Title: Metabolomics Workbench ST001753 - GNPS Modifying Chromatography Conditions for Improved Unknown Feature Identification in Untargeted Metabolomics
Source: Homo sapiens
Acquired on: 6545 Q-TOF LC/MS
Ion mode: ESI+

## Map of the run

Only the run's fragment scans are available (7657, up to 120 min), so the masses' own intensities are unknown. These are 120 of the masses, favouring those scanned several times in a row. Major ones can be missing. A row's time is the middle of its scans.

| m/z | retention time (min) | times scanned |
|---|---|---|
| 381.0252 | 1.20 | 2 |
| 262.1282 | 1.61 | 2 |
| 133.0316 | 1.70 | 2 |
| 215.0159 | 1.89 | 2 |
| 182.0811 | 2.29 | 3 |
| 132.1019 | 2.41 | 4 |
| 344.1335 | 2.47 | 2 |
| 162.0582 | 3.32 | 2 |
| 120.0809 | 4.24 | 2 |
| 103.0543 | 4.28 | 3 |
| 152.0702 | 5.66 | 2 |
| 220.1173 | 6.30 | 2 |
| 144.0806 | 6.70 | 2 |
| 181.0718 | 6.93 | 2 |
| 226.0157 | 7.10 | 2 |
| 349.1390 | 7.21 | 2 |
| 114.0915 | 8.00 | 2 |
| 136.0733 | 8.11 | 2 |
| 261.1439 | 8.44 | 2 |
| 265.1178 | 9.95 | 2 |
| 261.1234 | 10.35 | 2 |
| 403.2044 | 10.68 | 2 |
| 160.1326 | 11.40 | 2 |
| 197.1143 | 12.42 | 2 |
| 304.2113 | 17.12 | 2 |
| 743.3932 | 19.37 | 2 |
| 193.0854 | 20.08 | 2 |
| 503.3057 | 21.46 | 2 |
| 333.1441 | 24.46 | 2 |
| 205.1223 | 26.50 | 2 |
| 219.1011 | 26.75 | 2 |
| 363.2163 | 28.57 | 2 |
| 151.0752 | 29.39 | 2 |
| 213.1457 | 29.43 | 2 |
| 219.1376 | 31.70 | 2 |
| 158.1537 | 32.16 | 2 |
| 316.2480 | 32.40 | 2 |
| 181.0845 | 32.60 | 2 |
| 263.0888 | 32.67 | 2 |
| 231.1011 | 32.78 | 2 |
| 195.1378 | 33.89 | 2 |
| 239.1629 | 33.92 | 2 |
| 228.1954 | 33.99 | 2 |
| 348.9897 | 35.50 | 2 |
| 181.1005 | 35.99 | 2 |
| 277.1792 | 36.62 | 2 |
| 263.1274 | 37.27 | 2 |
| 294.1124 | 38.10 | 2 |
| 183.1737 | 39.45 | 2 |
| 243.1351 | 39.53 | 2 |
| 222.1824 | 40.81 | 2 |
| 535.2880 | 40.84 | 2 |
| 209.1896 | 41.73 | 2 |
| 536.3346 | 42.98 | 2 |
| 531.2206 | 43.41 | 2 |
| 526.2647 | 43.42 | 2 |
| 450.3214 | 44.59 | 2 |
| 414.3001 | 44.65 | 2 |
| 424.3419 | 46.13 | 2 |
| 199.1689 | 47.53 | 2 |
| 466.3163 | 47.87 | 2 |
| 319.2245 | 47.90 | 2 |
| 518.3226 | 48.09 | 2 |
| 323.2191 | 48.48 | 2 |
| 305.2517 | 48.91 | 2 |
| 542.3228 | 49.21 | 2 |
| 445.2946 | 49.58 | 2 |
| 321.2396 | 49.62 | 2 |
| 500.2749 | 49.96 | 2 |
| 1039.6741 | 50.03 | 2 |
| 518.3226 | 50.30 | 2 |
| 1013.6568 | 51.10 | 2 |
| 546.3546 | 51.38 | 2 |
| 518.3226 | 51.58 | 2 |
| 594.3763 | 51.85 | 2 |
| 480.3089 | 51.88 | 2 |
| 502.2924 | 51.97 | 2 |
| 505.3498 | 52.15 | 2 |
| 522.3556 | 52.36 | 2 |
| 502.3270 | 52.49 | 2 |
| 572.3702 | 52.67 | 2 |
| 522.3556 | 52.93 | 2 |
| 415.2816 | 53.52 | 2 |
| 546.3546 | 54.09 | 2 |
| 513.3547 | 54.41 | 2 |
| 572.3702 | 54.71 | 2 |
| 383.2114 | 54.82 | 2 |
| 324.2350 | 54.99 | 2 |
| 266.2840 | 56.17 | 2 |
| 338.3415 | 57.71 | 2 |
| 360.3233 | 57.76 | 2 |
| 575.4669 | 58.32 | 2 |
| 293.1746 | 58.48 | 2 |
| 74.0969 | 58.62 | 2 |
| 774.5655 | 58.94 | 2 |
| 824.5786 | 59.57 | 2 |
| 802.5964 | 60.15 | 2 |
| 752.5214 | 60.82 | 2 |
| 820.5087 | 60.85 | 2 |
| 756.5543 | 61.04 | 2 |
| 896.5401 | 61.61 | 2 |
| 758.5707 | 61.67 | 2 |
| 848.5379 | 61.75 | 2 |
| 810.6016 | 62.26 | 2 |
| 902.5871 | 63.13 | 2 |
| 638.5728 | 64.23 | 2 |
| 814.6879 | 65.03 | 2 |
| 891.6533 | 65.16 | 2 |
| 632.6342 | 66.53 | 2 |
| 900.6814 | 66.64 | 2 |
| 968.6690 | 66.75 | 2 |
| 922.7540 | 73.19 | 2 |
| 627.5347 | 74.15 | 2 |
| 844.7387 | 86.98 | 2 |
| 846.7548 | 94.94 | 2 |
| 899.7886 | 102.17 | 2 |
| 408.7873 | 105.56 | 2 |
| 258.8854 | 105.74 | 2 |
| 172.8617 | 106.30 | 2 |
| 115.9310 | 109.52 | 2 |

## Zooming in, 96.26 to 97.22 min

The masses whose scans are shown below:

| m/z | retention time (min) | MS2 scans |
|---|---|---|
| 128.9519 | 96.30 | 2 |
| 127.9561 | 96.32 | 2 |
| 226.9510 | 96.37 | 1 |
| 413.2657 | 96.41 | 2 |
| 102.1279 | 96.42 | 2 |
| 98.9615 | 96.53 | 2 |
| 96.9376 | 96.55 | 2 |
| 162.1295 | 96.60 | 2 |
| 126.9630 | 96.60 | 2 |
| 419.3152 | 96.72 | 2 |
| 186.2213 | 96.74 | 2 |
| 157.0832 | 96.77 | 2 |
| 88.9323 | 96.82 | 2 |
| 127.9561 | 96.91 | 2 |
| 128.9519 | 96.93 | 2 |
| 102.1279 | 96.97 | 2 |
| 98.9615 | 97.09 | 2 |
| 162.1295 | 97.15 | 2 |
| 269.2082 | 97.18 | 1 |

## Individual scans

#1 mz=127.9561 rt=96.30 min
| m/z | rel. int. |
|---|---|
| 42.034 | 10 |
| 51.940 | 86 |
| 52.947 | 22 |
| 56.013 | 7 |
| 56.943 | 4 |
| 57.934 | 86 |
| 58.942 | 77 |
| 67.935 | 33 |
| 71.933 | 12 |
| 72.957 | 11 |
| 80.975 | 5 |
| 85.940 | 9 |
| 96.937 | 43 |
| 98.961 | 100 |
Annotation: Reads as inorganic or metal-containing ion. (p = 0.80)

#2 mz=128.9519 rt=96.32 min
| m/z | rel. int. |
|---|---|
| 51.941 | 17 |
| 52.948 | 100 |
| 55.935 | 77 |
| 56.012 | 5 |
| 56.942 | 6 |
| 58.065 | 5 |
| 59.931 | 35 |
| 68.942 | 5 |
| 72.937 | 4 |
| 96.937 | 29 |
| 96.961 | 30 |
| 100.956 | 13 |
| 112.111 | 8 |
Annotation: Reads as inorganic or metal-containing ion. (p = 0.80)

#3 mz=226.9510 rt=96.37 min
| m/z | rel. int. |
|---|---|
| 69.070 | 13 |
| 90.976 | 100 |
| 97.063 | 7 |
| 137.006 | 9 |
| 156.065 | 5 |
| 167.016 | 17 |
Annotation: No formula scored well. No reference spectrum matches.

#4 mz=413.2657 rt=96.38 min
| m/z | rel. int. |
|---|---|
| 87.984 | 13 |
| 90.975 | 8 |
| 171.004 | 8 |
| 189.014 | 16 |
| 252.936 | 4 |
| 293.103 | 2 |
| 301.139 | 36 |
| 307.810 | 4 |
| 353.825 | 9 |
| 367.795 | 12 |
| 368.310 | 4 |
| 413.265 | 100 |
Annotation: Tentatively Dioctyl Phthalate, CCCCCCCCOC(=O)c1ccccc1C(=O)OCCCCCCCC or a related isomer (C24H38O4, [M+Na]+).

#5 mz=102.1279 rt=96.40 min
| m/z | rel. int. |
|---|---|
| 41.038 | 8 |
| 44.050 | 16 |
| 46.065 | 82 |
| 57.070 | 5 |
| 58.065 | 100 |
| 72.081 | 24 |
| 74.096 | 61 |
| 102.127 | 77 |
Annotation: Tentatively Triethylamine, CCN(CC)CC or a related isomer (C6H15N, [M+H]+). (p = 0.50). Class: Organonitrogen compounds.
Structure candidates for C6H15N [M+H]+, most likely first:
  0.48 Triethylamine, CCN(CC)CC
  0.52 something else
Fragment ions:
  102.127 = C6H16N+ (precursor)
  74.096 = C4H12N+
  72.081 = C4H10N+
  58.065 = C3H8N+
  57.070 = C4H9+
  46.065 = C2H8N+
  44.050 = C2H6N+
  41.038 = C3H5+

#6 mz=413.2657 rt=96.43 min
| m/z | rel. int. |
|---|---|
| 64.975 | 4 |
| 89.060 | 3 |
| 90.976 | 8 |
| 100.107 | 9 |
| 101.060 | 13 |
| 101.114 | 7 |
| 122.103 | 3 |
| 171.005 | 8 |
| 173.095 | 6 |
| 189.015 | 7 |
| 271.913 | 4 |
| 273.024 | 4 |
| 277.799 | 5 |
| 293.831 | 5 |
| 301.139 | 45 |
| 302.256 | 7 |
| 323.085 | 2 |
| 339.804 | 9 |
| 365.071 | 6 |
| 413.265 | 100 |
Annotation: Tentatively Diisooctyl phthalate, CC(C)CCCCCOC(=O)c1ccccc1C(=O)OCCCCCC(C)C or a related isomer (C24H38O4, [M+Na]+). (p = 0.58). Class: Benzene and substituted derivatives.
Fragment ions:
  413.265 = C24H38NaO4+ (precursor)
  301.139 = C16H22NaO4+
  189.015 = C8H6NaO4+
  173.095 = C12H13O+
  101.060 = C5H9O2+

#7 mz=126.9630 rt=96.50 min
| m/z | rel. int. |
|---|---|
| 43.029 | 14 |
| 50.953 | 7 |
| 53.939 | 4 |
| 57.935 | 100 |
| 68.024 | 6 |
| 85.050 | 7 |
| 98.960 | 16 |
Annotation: Reads as inorganic or metal-containing ion. (p = 0.80)

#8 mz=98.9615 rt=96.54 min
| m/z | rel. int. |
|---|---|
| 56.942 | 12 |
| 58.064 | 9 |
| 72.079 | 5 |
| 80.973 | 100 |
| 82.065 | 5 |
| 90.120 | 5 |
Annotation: Reads as inorganic or metal-containing ion. This scan alone may not settle the call. (p = 0.78)

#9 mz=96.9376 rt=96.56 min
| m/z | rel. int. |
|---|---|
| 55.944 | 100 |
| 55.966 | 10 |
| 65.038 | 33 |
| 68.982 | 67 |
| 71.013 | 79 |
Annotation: No formula scored well. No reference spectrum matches.

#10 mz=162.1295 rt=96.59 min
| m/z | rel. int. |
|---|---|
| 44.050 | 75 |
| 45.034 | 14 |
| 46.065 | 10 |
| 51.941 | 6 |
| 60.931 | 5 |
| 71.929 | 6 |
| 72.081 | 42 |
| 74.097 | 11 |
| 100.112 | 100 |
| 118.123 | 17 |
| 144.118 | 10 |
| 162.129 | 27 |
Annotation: Small ions: 100.112 C6H14N+, 72.081 C4H10N+, 46.065 C2H8N+. No formula scored well. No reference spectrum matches.

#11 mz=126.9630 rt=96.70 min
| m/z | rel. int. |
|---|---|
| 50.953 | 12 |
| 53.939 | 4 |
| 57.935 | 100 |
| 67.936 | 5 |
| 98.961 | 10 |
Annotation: Reads as inorganic or metal-containing ion. (p = 0.80)

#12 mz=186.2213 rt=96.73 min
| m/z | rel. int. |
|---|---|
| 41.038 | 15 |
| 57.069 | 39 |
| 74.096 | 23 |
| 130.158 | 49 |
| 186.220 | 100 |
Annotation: The ion is C12H28N+. (p = 1.00). Class: Organonitrogen compounds.
Fragment ions:
  186.220 = C12H28N+ (precursor)
  74.096 = C4H12N+
  57.069 = C4H9+
  41.038 = C3H5+

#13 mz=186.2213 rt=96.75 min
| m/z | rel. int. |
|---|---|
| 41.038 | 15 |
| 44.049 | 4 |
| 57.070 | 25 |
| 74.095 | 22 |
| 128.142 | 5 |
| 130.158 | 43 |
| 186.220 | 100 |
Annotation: The ion is C12H28N+. (p = 1.00). Class: Organonitrogen compounds.
Fragment ions:
  186.220 = C12H28N+ (precursor)
  74.095 = C4H12N+
  57.070 = C4H9+
  44.049 = C2H6N+
  41.038 = C3H5+

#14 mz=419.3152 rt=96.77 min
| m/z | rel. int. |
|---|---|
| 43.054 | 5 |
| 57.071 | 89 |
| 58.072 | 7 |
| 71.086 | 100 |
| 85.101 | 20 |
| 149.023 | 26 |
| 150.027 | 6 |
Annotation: Tentative formulas, best first: C26H43O4+, score 0.76. Top candidate: [M+H]+ of C26H42O4. Under C26H43O4+: fragments: 149.023 C8H5O3+, 85.101 C6H13+, 71.086 C5H11+, 57.071 C4H9+, 43.054 C3H7+. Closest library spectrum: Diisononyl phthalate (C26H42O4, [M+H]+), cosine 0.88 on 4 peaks; too weak to name it.

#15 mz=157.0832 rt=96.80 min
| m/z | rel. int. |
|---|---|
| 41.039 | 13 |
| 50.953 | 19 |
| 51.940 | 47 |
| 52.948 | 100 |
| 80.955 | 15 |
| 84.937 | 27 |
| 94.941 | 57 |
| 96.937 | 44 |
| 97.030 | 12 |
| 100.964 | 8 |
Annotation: Reads as inorganic or metal-containing ion. (p = 0.80)

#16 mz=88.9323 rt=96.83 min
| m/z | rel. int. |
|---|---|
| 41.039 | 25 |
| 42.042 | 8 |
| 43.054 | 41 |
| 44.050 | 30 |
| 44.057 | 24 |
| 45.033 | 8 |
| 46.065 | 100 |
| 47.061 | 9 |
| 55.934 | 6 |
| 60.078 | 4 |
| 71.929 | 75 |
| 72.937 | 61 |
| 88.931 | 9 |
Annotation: Reads as iron adduct ion (FeHO2+). (p = 0.97)

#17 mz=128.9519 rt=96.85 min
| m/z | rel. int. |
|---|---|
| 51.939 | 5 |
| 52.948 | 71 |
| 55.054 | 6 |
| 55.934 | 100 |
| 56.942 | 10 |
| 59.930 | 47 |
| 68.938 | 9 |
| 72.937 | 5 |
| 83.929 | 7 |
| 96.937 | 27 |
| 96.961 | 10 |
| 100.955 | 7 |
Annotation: Reads as inorganic or metal-containing ion. (p = 0.80)

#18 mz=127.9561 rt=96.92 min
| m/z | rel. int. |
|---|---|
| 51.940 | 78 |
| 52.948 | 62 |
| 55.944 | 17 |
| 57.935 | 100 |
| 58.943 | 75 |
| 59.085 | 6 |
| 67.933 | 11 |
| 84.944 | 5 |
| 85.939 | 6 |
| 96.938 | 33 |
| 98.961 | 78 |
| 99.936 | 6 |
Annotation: Reads as inorganic or metal-containing ion. (p = 0.80)

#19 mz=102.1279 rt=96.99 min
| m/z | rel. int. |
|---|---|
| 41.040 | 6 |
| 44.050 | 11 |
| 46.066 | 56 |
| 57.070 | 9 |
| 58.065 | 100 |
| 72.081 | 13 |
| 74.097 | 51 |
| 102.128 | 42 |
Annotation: Tentatively Triethylamine, CCN(CC)CC or a related isomer (C6H15N, [M+H]+). (p = 0.50). Class: Organonitrogen compounds.
Structure candidates for C6H15N [M+H]+, most likely first:
  0.48 Triethylamine, CCN(CC)CC
  0.52 something else
Fragment ions:
  102.128 = C6H16N+ (precursor)
  74.097 = C4H12N+
  72.081 = C4H10N+
  58.065 = C3H8N+
  57.070 = C4H9+
  46.066 = C2H8N+
  44.050 = C2H6N+

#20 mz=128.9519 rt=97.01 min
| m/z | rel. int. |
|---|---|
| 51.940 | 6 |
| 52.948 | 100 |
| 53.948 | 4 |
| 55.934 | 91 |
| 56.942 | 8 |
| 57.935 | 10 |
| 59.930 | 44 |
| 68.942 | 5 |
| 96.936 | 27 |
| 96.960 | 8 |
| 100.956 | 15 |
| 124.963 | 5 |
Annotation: Reads as inorganic or metal-containing ion. (p = 0.80)

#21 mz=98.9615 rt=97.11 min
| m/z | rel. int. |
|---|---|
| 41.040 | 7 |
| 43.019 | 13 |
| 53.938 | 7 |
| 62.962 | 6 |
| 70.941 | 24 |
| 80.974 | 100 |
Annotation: Reads as inorganic or metal-containing ion. (p = 0.80)

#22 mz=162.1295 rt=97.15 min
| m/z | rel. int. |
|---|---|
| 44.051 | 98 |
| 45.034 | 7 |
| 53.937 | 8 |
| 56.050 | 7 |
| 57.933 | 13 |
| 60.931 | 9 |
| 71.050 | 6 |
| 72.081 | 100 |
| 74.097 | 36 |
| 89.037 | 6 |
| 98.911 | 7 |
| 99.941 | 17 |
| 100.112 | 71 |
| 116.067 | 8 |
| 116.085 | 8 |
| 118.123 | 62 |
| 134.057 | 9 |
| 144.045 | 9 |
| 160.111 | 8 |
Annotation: Small ions: 100.112 C6H14N+, 56.050 C3H6N+. No formula scored well. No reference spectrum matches.

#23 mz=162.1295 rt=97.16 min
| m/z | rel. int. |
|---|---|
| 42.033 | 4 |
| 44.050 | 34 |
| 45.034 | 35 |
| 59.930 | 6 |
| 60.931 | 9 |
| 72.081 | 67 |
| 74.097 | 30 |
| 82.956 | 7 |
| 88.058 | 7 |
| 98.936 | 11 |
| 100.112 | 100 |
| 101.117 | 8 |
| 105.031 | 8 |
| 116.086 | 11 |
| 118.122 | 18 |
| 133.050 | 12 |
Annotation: Small ions: 100.112 C6H14N+, 74.097 C4H12N+, 72.081 C4H10N+, 44.050 C2H6N+. No formula scored well. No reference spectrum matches.

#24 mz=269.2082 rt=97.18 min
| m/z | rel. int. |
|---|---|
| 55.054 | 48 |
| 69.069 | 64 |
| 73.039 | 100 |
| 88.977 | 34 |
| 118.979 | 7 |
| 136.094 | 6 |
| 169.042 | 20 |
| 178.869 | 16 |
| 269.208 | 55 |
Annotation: Small ions: 69.069 C5H9+, 55.054 C4H7+. No formula scored well. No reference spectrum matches.

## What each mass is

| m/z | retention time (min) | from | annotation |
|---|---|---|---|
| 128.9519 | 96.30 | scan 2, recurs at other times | probably an inorganic or metal-containing ion (perhaps background, or a peak's tail) |
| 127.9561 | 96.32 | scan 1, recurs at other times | probably an inorganic or metal-containing ion (perhaps background, or a peak's tail) |
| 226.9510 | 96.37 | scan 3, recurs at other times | not assigned (perhaps background, or a peak's tail) |
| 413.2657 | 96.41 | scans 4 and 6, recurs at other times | tentatively Dioctyl Phthalate or an isomer, C24H38O4 [M+Na]+, usually a lab contaminant (perhaps background, or a peak's tail) |
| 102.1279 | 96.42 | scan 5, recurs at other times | tentatively Triethylamine or an isomer, C6H15N [M+H]+, usually a lab contaminant (perhaps background, or a peak's tail) |
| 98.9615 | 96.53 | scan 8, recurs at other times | probably an inorganic or metal-containing ion (perhaps background, or a peak's tail) |
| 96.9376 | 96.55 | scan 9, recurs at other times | not assigned (perhaps background, or a peak's tail) |
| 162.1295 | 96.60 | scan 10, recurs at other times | not assigned (perhaps background, or a peak's tail) |
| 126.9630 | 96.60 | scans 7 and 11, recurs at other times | probably an inorganic or metal-containing ion (perhaps background, or a peak's tail) |
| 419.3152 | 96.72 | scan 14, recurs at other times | not assigned (perhaps background, or a peak's tail) |
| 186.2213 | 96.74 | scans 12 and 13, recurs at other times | C12H28N+ (perhaps background, or a peak's tail) |
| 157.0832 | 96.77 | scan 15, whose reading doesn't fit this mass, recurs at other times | not assigned (perhaps background, or a peak's tail) |
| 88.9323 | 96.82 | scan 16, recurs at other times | probably an iron adduct ion (perhaps background, or a peak's tail) |
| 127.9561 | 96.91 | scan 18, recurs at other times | probably an inorganic or metal-containing ion (perhaps background, or a peak's tail) |
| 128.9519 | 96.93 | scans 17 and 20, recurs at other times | probably an inorganic or metal-containing ion (perhaps background, or a peak's tail) |
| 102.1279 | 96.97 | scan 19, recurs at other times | tentatively Triethylamine or an isomer, C6H15N [M+H]+, usually a lab contaminant (perhaps background, or a peak's tail) |
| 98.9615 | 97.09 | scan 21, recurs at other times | probably an inorganic or metal-containing ion (perhaps background, or a peak's tail) |
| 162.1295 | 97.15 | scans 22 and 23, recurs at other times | not assigned (perhaps background, or a peak's tail) |
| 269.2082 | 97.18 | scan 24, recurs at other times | not assigned (perhaps background, or a peak's tail) |